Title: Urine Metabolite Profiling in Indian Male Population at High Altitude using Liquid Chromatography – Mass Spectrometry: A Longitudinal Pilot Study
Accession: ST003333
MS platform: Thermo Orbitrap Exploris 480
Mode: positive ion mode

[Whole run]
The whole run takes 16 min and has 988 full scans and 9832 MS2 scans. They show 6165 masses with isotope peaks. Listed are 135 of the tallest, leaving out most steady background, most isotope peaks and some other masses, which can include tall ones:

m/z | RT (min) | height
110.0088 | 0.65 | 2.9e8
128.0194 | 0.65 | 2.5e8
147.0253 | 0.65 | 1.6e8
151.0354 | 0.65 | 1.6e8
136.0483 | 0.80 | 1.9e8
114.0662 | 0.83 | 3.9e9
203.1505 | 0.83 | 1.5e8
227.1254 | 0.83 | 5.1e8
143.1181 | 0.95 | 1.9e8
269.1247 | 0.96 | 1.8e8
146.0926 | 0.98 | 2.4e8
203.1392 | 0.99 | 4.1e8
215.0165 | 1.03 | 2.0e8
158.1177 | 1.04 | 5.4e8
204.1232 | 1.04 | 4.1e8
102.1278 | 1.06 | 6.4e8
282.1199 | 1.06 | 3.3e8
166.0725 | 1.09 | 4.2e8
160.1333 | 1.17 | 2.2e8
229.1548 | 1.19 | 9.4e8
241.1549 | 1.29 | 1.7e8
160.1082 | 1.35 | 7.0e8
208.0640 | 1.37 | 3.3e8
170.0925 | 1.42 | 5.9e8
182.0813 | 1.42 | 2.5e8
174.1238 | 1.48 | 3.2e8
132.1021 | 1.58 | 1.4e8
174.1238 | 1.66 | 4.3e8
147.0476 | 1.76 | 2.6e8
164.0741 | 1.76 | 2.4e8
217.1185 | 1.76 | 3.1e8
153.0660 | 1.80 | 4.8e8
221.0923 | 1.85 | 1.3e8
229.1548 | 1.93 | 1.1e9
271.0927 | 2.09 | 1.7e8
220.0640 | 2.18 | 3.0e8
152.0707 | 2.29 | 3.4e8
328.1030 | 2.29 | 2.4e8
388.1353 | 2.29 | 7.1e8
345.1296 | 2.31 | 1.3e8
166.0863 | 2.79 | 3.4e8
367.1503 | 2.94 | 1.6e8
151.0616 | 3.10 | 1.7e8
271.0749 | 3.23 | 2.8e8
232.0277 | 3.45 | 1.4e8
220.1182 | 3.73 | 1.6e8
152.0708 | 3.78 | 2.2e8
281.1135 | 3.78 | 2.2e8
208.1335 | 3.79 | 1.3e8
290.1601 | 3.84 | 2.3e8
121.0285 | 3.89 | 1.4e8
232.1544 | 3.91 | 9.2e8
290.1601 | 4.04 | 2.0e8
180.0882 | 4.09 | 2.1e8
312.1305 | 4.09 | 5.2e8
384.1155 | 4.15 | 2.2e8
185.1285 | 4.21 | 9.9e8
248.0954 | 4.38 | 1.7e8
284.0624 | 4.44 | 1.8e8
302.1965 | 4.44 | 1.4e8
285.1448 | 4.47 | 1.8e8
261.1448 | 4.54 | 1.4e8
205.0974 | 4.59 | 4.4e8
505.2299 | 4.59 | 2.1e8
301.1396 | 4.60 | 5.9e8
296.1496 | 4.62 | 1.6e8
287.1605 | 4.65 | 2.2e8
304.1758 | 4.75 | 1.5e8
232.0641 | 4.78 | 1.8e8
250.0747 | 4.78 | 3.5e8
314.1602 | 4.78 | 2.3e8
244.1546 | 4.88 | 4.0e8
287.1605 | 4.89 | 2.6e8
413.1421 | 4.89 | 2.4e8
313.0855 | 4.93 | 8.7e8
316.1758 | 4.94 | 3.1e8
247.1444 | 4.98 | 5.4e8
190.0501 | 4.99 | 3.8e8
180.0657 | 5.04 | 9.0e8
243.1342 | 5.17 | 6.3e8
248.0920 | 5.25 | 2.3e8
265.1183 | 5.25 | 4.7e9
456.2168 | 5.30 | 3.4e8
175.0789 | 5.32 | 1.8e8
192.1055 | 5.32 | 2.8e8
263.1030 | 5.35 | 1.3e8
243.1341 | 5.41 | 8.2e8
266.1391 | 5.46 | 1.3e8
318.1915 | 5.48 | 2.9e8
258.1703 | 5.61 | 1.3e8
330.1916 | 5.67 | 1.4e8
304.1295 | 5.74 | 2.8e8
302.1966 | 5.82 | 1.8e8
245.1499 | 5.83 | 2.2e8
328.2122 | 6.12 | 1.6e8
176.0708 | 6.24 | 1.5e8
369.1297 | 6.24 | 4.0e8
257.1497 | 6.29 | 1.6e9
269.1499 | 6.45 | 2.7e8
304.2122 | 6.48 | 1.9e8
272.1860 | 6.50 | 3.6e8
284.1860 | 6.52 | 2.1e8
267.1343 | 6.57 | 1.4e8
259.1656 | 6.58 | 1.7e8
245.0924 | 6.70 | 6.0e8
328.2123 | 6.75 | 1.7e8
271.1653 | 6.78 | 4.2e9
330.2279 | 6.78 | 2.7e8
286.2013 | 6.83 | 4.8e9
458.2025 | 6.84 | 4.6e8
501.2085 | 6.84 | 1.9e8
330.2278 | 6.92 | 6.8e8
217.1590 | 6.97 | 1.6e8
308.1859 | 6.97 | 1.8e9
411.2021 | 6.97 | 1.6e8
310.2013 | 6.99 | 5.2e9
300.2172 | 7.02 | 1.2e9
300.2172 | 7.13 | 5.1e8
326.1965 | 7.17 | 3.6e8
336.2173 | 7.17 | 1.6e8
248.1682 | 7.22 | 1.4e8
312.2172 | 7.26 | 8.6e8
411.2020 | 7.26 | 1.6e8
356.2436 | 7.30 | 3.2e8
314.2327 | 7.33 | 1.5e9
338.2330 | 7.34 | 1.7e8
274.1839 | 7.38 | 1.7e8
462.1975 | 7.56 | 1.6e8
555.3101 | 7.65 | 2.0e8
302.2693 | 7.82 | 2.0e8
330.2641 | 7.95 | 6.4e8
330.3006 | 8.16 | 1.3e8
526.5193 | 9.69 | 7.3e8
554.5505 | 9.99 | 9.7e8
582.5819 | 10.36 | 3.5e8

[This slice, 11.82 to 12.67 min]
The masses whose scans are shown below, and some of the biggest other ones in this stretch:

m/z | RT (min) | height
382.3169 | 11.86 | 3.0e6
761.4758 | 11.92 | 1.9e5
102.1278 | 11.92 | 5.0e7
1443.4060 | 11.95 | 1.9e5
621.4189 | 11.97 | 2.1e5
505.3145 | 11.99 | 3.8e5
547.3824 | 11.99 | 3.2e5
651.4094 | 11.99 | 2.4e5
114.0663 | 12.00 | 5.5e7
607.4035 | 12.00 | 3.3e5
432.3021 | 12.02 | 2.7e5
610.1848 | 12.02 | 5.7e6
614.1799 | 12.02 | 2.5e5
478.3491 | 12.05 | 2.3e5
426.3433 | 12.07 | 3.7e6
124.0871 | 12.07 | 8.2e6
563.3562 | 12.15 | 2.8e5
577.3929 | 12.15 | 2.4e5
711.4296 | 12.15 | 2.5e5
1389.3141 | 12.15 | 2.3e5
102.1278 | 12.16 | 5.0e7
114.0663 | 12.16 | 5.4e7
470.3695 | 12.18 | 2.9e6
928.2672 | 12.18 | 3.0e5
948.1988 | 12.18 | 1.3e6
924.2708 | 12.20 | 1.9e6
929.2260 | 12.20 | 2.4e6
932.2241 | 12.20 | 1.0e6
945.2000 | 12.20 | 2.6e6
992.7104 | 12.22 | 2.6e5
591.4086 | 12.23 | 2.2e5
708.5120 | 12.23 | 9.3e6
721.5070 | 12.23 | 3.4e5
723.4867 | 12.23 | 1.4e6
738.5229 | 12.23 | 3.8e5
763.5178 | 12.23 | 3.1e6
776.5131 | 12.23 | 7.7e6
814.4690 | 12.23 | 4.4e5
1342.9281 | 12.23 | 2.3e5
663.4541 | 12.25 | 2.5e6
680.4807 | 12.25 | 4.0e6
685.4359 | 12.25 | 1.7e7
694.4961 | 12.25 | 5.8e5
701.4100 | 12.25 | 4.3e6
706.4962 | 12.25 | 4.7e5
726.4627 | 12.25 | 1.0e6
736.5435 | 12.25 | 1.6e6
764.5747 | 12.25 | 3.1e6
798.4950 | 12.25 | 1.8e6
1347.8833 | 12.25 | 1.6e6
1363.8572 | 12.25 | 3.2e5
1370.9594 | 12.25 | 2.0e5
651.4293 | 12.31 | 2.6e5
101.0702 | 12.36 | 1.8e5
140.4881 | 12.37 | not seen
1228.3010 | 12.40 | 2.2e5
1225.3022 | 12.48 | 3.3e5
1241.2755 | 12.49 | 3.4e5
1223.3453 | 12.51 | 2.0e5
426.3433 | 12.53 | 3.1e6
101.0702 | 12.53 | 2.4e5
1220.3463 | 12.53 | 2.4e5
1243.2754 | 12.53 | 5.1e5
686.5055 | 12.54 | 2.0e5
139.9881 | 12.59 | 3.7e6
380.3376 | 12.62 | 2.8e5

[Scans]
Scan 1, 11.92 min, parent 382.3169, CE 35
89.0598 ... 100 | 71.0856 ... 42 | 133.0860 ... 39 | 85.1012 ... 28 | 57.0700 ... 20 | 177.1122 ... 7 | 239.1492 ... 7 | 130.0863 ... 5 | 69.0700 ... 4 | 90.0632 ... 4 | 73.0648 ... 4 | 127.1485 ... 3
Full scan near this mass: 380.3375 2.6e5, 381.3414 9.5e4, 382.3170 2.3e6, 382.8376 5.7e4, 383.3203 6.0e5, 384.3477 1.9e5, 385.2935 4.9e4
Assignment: [M+NH4]+ of C19H40O6; a weak lead is 3,6,9,12,15-Pentaoxatetracosan-1-ol, CCCCCCCCCOCCOCCOCCOCCOCCO or something close to it. Class: Organooxygen compounds.
Peak assignments: m/z 57.0700 C4H9+; m/z 69.0700 C5H9+; m/z 71.0856 C5H11+; m/z 85.1012 C6H13+; m/z 89.0598 C4H9O2+; m/z 133.0860 C6H13O3+; m/z 177.1122 C8H17O4+; m/z 239.1492 C10H23O6+
Possible structures for C19H40O6 [M+NH4]+ (probability): 3,6,9,12,15-Pentaoxatetracosan-1-ol, CCCCCCCCCOCCOCCOCCOCCOCCO: 0.37; CCC(C)CCCCCOCCOCCOCCOCCOCCO: 0.07; CCCCCCC(C)COCCOCCOCCOCCOCCO: 0.07; CCCC(C)CCCCOCCOCCOCCOCCOCCO: 0.05; CCCCCC(C)CCOCCOCCOCCOCCOCCO: 0.05; other: 0.39

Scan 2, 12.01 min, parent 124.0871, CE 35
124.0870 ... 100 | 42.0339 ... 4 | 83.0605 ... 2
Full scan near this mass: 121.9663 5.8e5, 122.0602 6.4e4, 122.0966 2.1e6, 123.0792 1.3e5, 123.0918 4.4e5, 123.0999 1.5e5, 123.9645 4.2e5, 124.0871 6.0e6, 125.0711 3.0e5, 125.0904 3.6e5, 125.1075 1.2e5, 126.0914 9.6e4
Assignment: Ion formula C6H10N3+; adduct and structure open.
Peak assignments: m/z 42.0339 C2H4N+; m/z 83.0605 C4H7N2+; m/z 124.0870 C6H10N3+ (precursor)

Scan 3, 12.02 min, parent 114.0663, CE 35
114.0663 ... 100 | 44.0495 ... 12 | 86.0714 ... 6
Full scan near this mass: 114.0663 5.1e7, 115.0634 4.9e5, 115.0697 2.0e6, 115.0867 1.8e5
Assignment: Likely Creatinine, CN1CC(=O)NC1=N (C4H7N3O, [M+H]+).
Peak assignments: m/z 44.0495 C2H6N+; m/z 86.0714 C3H8N3+; m/z 114.0663 C4H8N3O+ (precursor)
Possible structures for C4H7N3O [M+H]+ (probability): Creatinine, CN1CC(=O)NC1=N: 0.85; other: 0.15

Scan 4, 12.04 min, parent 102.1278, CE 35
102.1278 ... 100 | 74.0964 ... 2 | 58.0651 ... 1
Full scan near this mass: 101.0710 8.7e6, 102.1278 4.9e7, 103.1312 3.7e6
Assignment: Likely formula C6H15N ([M+H]+, ion C6H16N+). Class: Organonitrogen compounds.
Peak assignments: m/z 58.0651 C3H8N+; m/z 74.0964 C4H12N+; m/z 102.1278 C6H16N+ (precursor)
Possible structures for C6H15N [M+H]+ (probability): Triethylamine, CCN(CC)CC: 0.49; other: 0.51

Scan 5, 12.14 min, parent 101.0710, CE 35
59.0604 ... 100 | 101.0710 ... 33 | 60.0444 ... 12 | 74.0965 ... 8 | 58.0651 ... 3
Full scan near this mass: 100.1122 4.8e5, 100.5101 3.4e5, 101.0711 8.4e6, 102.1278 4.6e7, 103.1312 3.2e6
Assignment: Likely formula C4H8N2O ([M+H]+, ion C4H9N2O+). Class: Carboxylic acids and derivatives.
Peak assignments: m/z 59.0604 C2H7N2+; m/z 60.0444 C2H6NO+; m/z 101.0710 C4H9N2O+ (precursor)
Possible structures for C4H8N2O [M+H]+ (probability): N-(1-aminoethylidene)acetamide, CC(=O)N=C(C)N: 0.20; N-(methyliminomethyl)acetamide, CN=CNC(C)=O: 0.05; other: 0.75

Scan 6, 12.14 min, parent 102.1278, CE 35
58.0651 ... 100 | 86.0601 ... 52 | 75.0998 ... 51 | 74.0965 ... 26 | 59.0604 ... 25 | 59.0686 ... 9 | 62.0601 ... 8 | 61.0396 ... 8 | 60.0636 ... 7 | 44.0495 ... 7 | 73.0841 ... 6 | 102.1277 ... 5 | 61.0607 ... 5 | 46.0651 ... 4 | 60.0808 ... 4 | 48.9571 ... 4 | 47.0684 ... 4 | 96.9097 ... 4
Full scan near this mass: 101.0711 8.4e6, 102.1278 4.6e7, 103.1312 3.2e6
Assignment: Likely Triethylamine, CCN(CC)CC (C6H15N, [M+H]+). Some main peaks are unassigned, so the spectrum may be mixed.

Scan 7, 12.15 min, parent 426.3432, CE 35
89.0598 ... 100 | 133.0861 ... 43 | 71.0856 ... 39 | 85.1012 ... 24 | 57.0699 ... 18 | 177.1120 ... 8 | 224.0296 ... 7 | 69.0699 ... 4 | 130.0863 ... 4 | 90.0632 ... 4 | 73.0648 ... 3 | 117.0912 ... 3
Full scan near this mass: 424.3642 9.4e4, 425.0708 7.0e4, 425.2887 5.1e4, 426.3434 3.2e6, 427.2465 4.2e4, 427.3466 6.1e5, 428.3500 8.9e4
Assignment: [M+NH4]+ of C21H44O7; a weak lead is CCCCCCCCCOCCOCCOCCOCCOCCOCCO or something close to it. Class: Organooxygen compounds.
Peak assignments: m/z 57.0699 C4H9+; m/z 69.0699 C5H9+; m/z 71.0856 C5H11+; m/z 85.1012 C6H13+; m/z 89.0598 C4H9O2+; m/z 133.0861 C6H13O3+; m/z 177.1120 C8H17O4+
Possible structures for C21H44O7 [M+NH4]+ (probability): CCCCCCCCCOCCOCCOCCOCCOCCOCCO: 0.37; CC(C)CCCCCCOCCOCCOCCOCCOCCOCCO (in silico): 0.04; other: 0.59

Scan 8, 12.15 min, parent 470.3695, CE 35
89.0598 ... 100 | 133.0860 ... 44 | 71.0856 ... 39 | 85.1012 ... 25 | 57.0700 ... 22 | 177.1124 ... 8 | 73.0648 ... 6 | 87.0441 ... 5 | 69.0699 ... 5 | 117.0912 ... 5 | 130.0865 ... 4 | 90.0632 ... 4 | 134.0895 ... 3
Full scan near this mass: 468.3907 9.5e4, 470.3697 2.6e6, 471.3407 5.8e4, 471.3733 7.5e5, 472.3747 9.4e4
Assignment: [M+NH4]+ of C23H48O8; a weak lead is CCCCCCCCCOCCOCCOCCOCCOCCOCCOCCO or something close to it. Class: Organooxygen compounds.
Peak assignments: m/z 57.0700 C4H9+; m/z 69.0699 C5H9+; m/z 71.0856 C5H11+; m/z 73.0648 C4H9O+; m/z 85.1012 C6H13+; m/z 87.0441 C4H7O2+; m/z 89.0598 C4H9O2+; m/z 117.0912 C6H13O2+; m/z 133.0860 C6H13O3+; m/z 177.1124 C8H17O4+
Possible structures for C23H48O8 [M+NH4]+ (probability): CCCCCCCCCOCCOCCOCCOCCOCCOCCOCCO: 0.41; CCC(C)CCCCCOCCOCCOCCOCCOCCOCCOCCO (in silico): 0.03; CC(C)CCCCCCOCCOCCOCCOCCOCCOCCOCCO (in silico): 0.03; other: 0.53

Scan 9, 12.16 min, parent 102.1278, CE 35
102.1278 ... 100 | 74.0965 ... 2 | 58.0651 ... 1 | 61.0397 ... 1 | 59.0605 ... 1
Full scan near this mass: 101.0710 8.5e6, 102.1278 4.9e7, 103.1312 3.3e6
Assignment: Likely formula C6H15N ([M+H]+, ion C6H16N+). Class: Organonitrogen compounds.
Peak assignments: m/z 58.0651 C3H8N+; m/z 74.0965 C4H12N+; m/z 102.1278 C6H16N+ (precursor)
Possible structures for C6H15N [M+H]+ (probability): Triethylamine, CCN(CC)CC: 0.49; hexylamine, CCCCCCN: 0.15; other: 0.36

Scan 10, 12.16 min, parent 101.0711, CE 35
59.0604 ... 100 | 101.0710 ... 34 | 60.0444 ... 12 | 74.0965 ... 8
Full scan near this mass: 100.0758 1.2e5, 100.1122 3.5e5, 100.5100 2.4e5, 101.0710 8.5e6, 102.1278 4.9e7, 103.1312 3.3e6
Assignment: Likely formula C4H8N2O ([M+H]+, ion C4H9N2O+). Class: Carboxylic acids and derivatives.
Peak assignments: m/z 59.0604 C2H7N2+; m/z 60.0444 C2H6NO+; m/z 101.0710 C4H9N2O+ (precursor)
Possible structures for C4H8N2O [M+H]+ (probability): N-(1-aminoethylidene)acetamide, CC(=O)N=C(C)N: 0.20; N-(methyliminomethyl)acetamide, CN=CNC(C)=O: 0.05; other: 0.75

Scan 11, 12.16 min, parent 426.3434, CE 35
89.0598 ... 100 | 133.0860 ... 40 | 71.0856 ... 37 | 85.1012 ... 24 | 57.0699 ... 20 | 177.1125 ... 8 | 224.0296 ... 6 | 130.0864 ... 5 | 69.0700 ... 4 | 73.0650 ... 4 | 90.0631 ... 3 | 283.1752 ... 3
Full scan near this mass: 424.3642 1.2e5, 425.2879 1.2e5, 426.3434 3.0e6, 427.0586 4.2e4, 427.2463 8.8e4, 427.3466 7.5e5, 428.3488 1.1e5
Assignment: [M+NH4]+ of C21H44O7; a weak lead is CCCCCCCCCOCCOCCOCCOCCOCCOCCO or something close to it. Class: Organooxygen compounds.
Peak assignments: m/z 57.0699 C4H9+; m/z 69.0700 C5H9+; m/z 71.0856 C5H11+; m/z 85.1012 C6H13+; m/z 89.0598 C4H9O2+; m/z 133.0860 C6H13O3+; m/z 177.1125 C8H17O4+
Possible structures for C21H44O7 [M+NH4]+ (probability): CCCCCCCCCOCCOCCOCCOCCOCCOCCO: 0.37; CC(C)CCCCCCOCCOCCOCCOCCOCCOCCO (in silico): 0.04; other: 0.59

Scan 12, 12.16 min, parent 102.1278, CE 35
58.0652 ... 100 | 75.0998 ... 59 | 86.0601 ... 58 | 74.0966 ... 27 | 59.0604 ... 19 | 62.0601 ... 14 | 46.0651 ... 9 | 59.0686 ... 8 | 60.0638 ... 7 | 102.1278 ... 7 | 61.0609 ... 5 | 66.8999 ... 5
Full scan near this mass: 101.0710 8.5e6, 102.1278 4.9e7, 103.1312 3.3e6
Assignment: Likely Triethylamine, CCN(CC)CC (C6H15N, [M+H]+). Some main peaks are unassigned, so the spectrum may be mixed.

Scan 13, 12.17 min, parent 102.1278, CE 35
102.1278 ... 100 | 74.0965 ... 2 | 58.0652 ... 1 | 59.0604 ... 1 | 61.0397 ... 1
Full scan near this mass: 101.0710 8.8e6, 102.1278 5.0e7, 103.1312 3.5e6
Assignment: Likely formula C6H15N ([M+H]+, ion C6H16N+). Class: Organonitrogen compounds.
Peak assignments: m/z 58.0652 C3H8N+; m/z 74.0965 C4H12N+; m/z 102.1278 C6H16N+ (precursor)
Possible structures for C6H15N [M+H]+ (probability): Triethylamine, CCN(CC)CC: 0.43; hexylamine, CCCCCCN: 0.14; other: 0.43

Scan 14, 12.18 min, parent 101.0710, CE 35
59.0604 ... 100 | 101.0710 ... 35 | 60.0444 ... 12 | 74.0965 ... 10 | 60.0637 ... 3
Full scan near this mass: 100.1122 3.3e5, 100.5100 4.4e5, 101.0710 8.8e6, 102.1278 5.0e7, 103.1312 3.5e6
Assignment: Likely formula C4H8N2O ([M+H]+, ion C4H9N2O+).
Peak assignments: m/z 59.0604 C2H7N2+; m/z 60.0444 C2H6NO+; m/z 101.0710 C4H9N2O+ (precursor)
Possible structures for C4H8N2O [M+H]+ (probability): N-(1-aminoethenyl)acetamide, C=C(N)NC(C)=O: 0.19; N-(methyliminomethyl)acetamide, CN=CNC(C)=O: 0.07; other: 0.74

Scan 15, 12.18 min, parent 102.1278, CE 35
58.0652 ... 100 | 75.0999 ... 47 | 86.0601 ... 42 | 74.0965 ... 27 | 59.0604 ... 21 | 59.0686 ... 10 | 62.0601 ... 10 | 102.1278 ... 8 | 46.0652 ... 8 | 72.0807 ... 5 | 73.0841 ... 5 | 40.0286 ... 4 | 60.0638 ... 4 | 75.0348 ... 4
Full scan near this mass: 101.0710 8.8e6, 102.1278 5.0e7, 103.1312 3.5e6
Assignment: Likely Triethylamine, CCN(CC)CC (C6H15N, [M+H]+). Class: Organonitrogen compounds.
Peak assignments: m/z 46.0652 C2H8N+; m/z 58.0652 C3H8N+; m/z 72.0807 C4H10N+; m/z 74.0965 C4H12N+; m/z 102.1278 C6H16N+ (precursor)
Possible structures for C6H15N [M+H]+ (probability): Triethylamine, CCN(CC)CC: 0.78; other: 0.22

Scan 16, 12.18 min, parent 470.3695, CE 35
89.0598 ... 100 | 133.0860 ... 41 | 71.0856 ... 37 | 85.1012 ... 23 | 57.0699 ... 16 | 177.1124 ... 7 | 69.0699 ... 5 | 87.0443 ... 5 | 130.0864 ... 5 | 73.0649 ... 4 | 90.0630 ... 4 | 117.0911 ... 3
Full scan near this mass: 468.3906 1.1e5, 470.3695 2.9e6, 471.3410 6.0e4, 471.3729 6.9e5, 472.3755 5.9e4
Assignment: [M+NH4]+ of C23H48O8; a weak lead is CCCCCCCCCOCCOCCOCCOCCOCCOCCOCCO or something close to it. Class: Organooxygen compounds.
Peak assignments: m/z 57.0699 C4H9+; m/z 69.0699 C5H9+; m/z 71.0856 C5H11+; m/z 85.1012 C6H13+; m/z 87.0443 C4H7O2+; m/z 89.0598 C4H9O2+; m/z 133.0860 C6H13O3+; m/z 177.1124 C8H17O4+
Possible structures for C23H48O8 [M+NH4]+ (probability): CCCCCCCCCOCCOCCOCCOCCOCCOCCOCCO: 0.41; CCC(C)CCCCCOCCOCCOCCOCCOCCOCCOCCO (in silico): 0.03; CC(C)CCCCCCOCCOCCOCCOCCOCCOCCOCCO (in silico): 0.03; other: 0.53

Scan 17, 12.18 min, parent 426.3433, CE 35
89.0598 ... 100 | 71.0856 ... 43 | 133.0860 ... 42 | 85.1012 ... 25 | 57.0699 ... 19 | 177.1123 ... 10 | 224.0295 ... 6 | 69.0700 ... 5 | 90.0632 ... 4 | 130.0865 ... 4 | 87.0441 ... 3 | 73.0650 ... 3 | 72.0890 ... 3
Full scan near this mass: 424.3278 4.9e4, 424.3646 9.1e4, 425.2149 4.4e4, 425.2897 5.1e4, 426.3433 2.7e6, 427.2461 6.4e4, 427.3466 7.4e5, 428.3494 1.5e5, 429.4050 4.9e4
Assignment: [M+NH4]+ of C21H44O7; a weak lead is CCCCCCCCCOCCOCCOCCOCCOCCOCCO or something close to it. Class: Organooxygen compounds.
Peak assignments: m/z 57.0699 C4H9+; m/z 69.0700 C5H9+; m/z 71.0856 C5H11+; m/z 85.1012 C6H13+; m/z 89.0598 C4H9O2+; m/z 133.0860 C6H13O3+; m/z 177.1123 C8H17O4+
Possible structures for C21H44O7 [M+NH4]+ (probability): CCCCCCCCCOCCOCCOCCOCCOCCOCCO: 0.37; CC(C)CCCCCCOCCOCCOCCOCCOCCOCCO (in silico): 0.04; other: 0.59

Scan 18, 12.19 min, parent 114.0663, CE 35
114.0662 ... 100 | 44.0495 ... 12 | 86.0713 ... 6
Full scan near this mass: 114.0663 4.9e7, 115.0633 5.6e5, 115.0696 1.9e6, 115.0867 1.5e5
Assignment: Likely Creatinine, CN1CC(=O)NC1=N (C4H7N3O, [M+H]+).
Peak assignments: m/z 44.0495 C2H6N+; m/z 86.0713 C3H8N3+; m/z 114.0662 C4H8N3O+ (precursor)
Possible structures for C4H7N3O [M+H]+ (probability): Creatinine, CN1CC(=O)NC1=N: 0.85; other: 0.15

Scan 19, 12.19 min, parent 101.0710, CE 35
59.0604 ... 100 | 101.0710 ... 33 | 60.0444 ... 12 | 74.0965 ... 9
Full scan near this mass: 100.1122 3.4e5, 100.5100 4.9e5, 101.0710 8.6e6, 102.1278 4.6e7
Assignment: Likely formula C4H8N2O ([M+H]+, ion C4H9N2O+).
Peak assignments: m/z 59.0604 C2H7N2+; m/z 60.0444 C2H6NO+; m/z 101.0710 C4H9N2O+ (precursor)
Possible structures for C4H8N2O [M+H]+ (probability): N-(1-aminoethenyl)acetamide, C=C(N)NC(C)=O: 0.19; N-(methyliminomethyl)acetamide, CN=CNC(C)=O: 0.07; other: 0.74

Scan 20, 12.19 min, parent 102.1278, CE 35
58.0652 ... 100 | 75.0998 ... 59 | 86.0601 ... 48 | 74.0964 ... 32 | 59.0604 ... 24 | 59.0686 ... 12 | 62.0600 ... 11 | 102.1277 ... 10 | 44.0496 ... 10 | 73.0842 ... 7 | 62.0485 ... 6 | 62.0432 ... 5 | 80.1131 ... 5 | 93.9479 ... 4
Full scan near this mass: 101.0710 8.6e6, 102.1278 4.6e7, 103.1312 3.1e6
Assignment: Likely Triethylamine, CCN(CC)CC (C6H15N, [M+H]+). Some main peaks are unassigned, so the spectrum may be mixed.

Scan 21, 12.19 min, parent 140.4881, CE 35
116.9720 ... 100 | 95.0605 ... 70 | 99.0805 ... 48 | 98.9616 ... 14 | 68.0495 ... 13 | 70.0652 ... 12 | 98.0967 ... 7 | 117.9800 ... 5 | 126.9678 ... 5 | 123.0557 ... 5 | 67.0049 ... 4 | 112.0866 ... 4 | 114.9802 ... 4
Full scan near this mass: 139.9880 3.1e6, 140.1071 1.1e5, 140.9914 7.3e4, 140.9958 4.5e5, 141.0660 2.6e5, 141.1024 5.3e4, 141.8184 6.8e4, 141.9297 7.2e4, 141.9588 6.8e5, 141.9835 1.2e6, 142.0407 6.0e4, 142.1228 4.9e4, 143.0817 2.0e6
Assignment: Unknown.

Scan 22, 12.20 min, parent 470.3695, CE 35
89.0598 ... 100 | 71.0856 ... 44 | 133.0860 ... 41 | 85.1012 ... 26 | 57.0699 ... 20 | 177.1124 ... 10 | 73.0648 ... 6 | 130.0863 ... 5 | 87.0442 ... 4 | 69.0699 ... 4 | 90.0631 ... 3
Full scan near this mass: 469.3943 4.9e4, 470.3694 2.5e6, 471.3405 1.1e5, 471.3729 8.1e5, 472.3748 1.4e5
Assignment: [M+NH4]+ of C23H48O8; a weak lead is CCCCCCCCCOCCOCCOCCOCCOCCOCCOCCO or something close to it. Class: Organooxygen compounds.
Peak assignments: m/z 57.0699 C4H9+; m/z 71.0856 C5H11+; m/z 73.0648 C4H9O+; m/z 85.1012 C6H13+; m/z 89.0598 C4H9O2+; m/z 133.0860 C6H13O3+; m/z 177.1124 C8H17O4+
Possible structures for C23H48O8 [M+NH4]+ (probability): CCCCCCCCCOCCOCCOCCOCCOCCOCCOCCO: 0.41; CCC(C)CCCCCOCCOCCOCCOCCOCCOCCOCCO (in silico): 0.03; CC(C)CCCCCCOCCOCCOCCOCCOCCOCCOCCO (in silico): 0.03; other: 0.53

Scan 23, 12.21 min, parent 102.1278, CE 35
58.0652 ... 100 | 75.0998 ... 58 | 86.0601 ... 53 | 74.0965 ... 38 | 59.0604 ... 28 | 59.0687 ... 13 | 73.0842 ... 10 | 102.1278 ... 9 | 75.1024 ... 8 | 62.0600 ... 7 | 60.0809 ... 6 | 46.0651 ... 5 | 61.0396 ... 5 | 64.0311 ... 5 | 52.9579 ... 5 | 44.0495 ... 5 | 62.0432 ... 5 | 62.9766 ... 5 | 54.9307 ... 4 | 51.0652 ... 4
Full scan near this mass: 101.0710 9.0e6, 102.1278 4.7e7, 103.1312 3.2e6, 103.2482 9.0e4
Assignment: Likely Triethylamine, CCN(CC)CC (C6H15N, [M+H]+). Some main peaks are unassigned, so the spectrum may be mixed.

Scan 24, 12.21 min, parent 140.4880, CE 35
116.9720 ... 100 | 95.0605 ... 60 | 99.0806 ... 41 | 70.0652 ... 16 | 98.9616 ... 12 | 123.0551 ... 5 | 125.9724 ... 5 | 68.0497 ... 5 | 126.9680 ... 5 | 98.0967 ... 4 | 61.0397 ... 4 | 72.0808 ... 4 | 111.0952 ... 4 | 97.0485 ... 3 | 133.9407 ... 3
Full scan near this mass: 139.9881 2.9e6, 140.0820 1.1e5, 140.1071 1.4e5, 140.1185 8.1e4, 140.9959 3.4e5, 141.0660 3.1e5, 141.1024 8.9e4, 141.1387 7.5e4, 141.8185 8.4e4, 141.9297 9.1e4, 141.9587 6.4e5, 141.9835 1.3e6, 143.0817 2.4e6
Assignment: No annotation.

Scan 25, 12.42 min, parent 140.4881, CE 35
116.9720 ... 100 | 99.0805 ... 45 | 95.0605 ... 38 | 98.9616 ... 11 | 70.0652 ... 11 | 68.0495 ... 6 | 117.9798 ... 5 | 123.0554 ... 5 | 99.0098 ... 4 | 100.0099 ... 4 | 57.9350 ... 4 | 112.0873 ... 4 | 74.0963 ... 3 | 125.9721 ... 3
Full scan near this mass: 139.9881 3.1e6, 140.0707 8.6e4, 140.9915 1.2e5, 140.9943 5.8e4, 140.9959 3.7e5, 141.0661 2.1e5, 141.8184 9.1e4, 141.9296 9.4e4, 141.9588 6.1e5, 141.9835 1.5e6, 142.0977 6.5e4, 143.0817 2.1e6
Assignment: Unknown.

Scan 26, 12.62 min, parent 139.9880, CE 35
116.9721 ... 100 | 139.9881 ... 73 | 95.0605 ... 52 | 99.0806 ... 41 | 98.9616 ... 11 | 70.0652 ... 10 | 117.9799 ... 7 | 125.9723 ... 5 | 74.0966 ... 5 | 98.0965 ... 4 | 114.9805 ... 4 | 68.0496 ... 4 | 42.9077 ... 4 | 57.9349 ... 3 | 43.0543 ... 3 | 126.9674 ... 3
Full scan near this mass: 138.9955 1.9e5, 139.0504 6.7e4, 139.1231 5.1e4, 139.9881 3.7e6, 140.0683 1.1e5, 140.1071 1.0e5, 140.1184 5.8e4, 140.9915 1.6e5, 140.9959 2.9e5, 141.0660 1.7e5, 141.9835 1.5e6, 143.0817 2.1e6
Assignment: Not annotated.

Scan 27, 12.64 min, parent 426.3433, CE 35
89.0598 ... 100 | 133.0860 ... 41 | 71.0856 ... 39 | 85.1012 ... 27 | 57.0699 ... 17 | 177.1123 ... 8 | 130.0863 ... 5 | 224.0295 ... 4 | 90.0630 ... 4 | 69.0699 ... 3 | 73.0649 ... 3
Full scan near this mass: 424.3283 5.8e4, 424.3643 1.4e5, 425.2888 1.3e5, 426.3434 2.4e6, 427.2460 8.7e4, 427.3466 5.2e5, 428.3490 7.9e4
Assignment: [M+NH4]+ of C21H44O7; a weak lead is CCCCCCCCCOCCOCCOCCOCCOCCOCCO or something close to it. Class: Organooxygen compounds.
Peak assignments: m/z 57.0699 C4H9+; m/z 71.0856 C5H11+; m/z 85.1012 C6H13+; m/z 89.0598 C4H9O2+; m/z 133.0860 C6H13O3+; m/z 177.1123 C8H17O4+
Possible structures for C21H44O7 [M+NH4]+ (probability): CCCCCCCCCOCCOCCOCCOCCOCCOCCO: 0.37; CC(C)CCCCCCOCCOCCOCCOCCOCCOCCO (in silico): 0.04; other: 0.59

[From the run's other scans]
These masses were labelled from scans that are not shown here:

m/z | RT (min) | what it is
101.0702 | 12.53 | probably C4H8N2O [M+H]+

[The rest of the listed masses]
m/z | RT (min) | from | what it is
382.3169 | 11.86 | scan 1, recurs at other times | tentatively 3,6,9,12,15-Pentaoxatetracosan-1-ol or an isomer, C19H40O6 [M+NH4]+, usually a lab contaminant (perhaps background, or a peak's tail)
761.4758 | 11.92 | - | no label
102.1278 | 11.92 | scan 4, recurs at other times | probably C6H15N [M+H]+ (perhaps background, or a peak's tail)
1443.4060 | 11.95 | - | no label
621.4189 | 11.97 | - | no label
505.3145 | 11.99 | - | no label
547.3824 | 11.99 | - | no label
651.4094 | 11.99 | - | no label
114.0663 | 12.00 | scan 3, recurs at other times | likely Creatinine, C4H7N3O [M+H]+ (perhaps background, or a peak's tail)
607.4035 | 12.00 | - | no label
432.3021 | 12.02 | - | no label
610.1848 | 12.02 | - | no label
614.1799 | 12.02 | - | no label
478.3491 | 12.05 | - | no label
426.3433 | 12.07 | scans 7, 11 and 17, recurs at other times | tentatively CCCCCCCCCOCCOCCOCCOCCOCCOCCO or an isomer, C21H44O7 [M+NH4]+, usually a lab contaminant (perhaps background, or a peak's tail)
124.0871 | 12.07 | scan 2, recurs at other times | C6H10N3+ (perhaps background, or a peak's tail)
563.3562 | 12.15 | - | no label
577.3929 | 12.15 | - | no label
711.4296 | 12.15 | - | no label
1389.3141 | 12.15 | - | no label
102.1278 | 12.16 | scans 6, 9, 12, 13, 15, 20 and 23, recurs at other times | likely Triethylamine, C6H15N [M+H]+ (the spectrum may be mixed), usually a lab contaminant (perhaps background, or a peak's tail)
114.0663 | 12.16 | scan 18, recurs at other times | likely Creatinine, C4H7N3O [M+H]+ (perhaps background, or a peak's tail)
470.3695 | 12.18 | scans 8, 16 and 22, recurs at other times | tentatively CCCCCCCCCOCCOCCOCCOCCOCCOCCOCCO or an isomer, C23H48O8 [M+NH4]+, usually a lab contaminant (perhaps background, or a peak's tail)
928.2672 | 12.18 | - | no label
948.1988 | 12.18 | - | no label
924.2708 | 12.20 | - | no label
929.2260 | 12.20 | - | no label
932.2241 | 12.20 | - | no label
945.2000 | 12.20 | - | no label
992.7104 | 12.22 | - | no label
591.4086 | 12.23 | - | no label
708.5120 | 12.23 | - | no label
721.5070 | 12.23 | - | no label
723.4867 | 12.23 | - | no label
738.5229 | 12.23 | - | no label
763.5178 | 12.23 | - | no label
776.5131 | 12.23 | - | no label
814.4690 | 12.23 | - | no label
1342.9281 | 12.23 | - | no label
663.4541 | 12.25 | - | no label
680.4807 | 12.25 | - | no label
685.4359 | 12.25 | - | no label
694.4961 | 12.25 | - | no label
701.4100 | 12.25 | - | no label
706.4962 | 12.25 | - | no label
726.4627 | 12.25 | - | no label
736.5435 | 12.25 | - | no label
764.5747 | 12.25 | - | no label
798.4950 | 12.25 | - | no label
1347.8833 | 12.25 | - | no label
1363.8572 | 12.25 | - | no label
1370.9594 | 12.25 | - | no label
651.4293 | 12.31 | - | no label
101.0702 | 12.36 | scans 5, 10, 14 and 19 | probably C4H8N2O [M+H]+
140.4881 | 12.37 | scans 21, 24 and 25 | no label
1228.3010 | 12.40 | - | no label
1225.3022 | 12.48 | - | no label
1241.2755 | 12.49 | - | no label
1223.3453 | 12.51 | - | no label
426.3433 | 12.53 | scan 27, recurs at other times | tentatively CCCCCCCCCOCCOCCOCCOCCOCCOCCO or an isomer, C21H44O7 [M+NH4]+, usually a lab contaminant (perhaps background, or a peak's tail)
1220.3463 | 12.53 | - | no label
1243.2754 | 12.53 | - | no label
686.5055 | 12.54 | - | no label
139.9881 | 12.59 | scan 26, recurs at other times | no label (perhaps background, or a peak's tail)
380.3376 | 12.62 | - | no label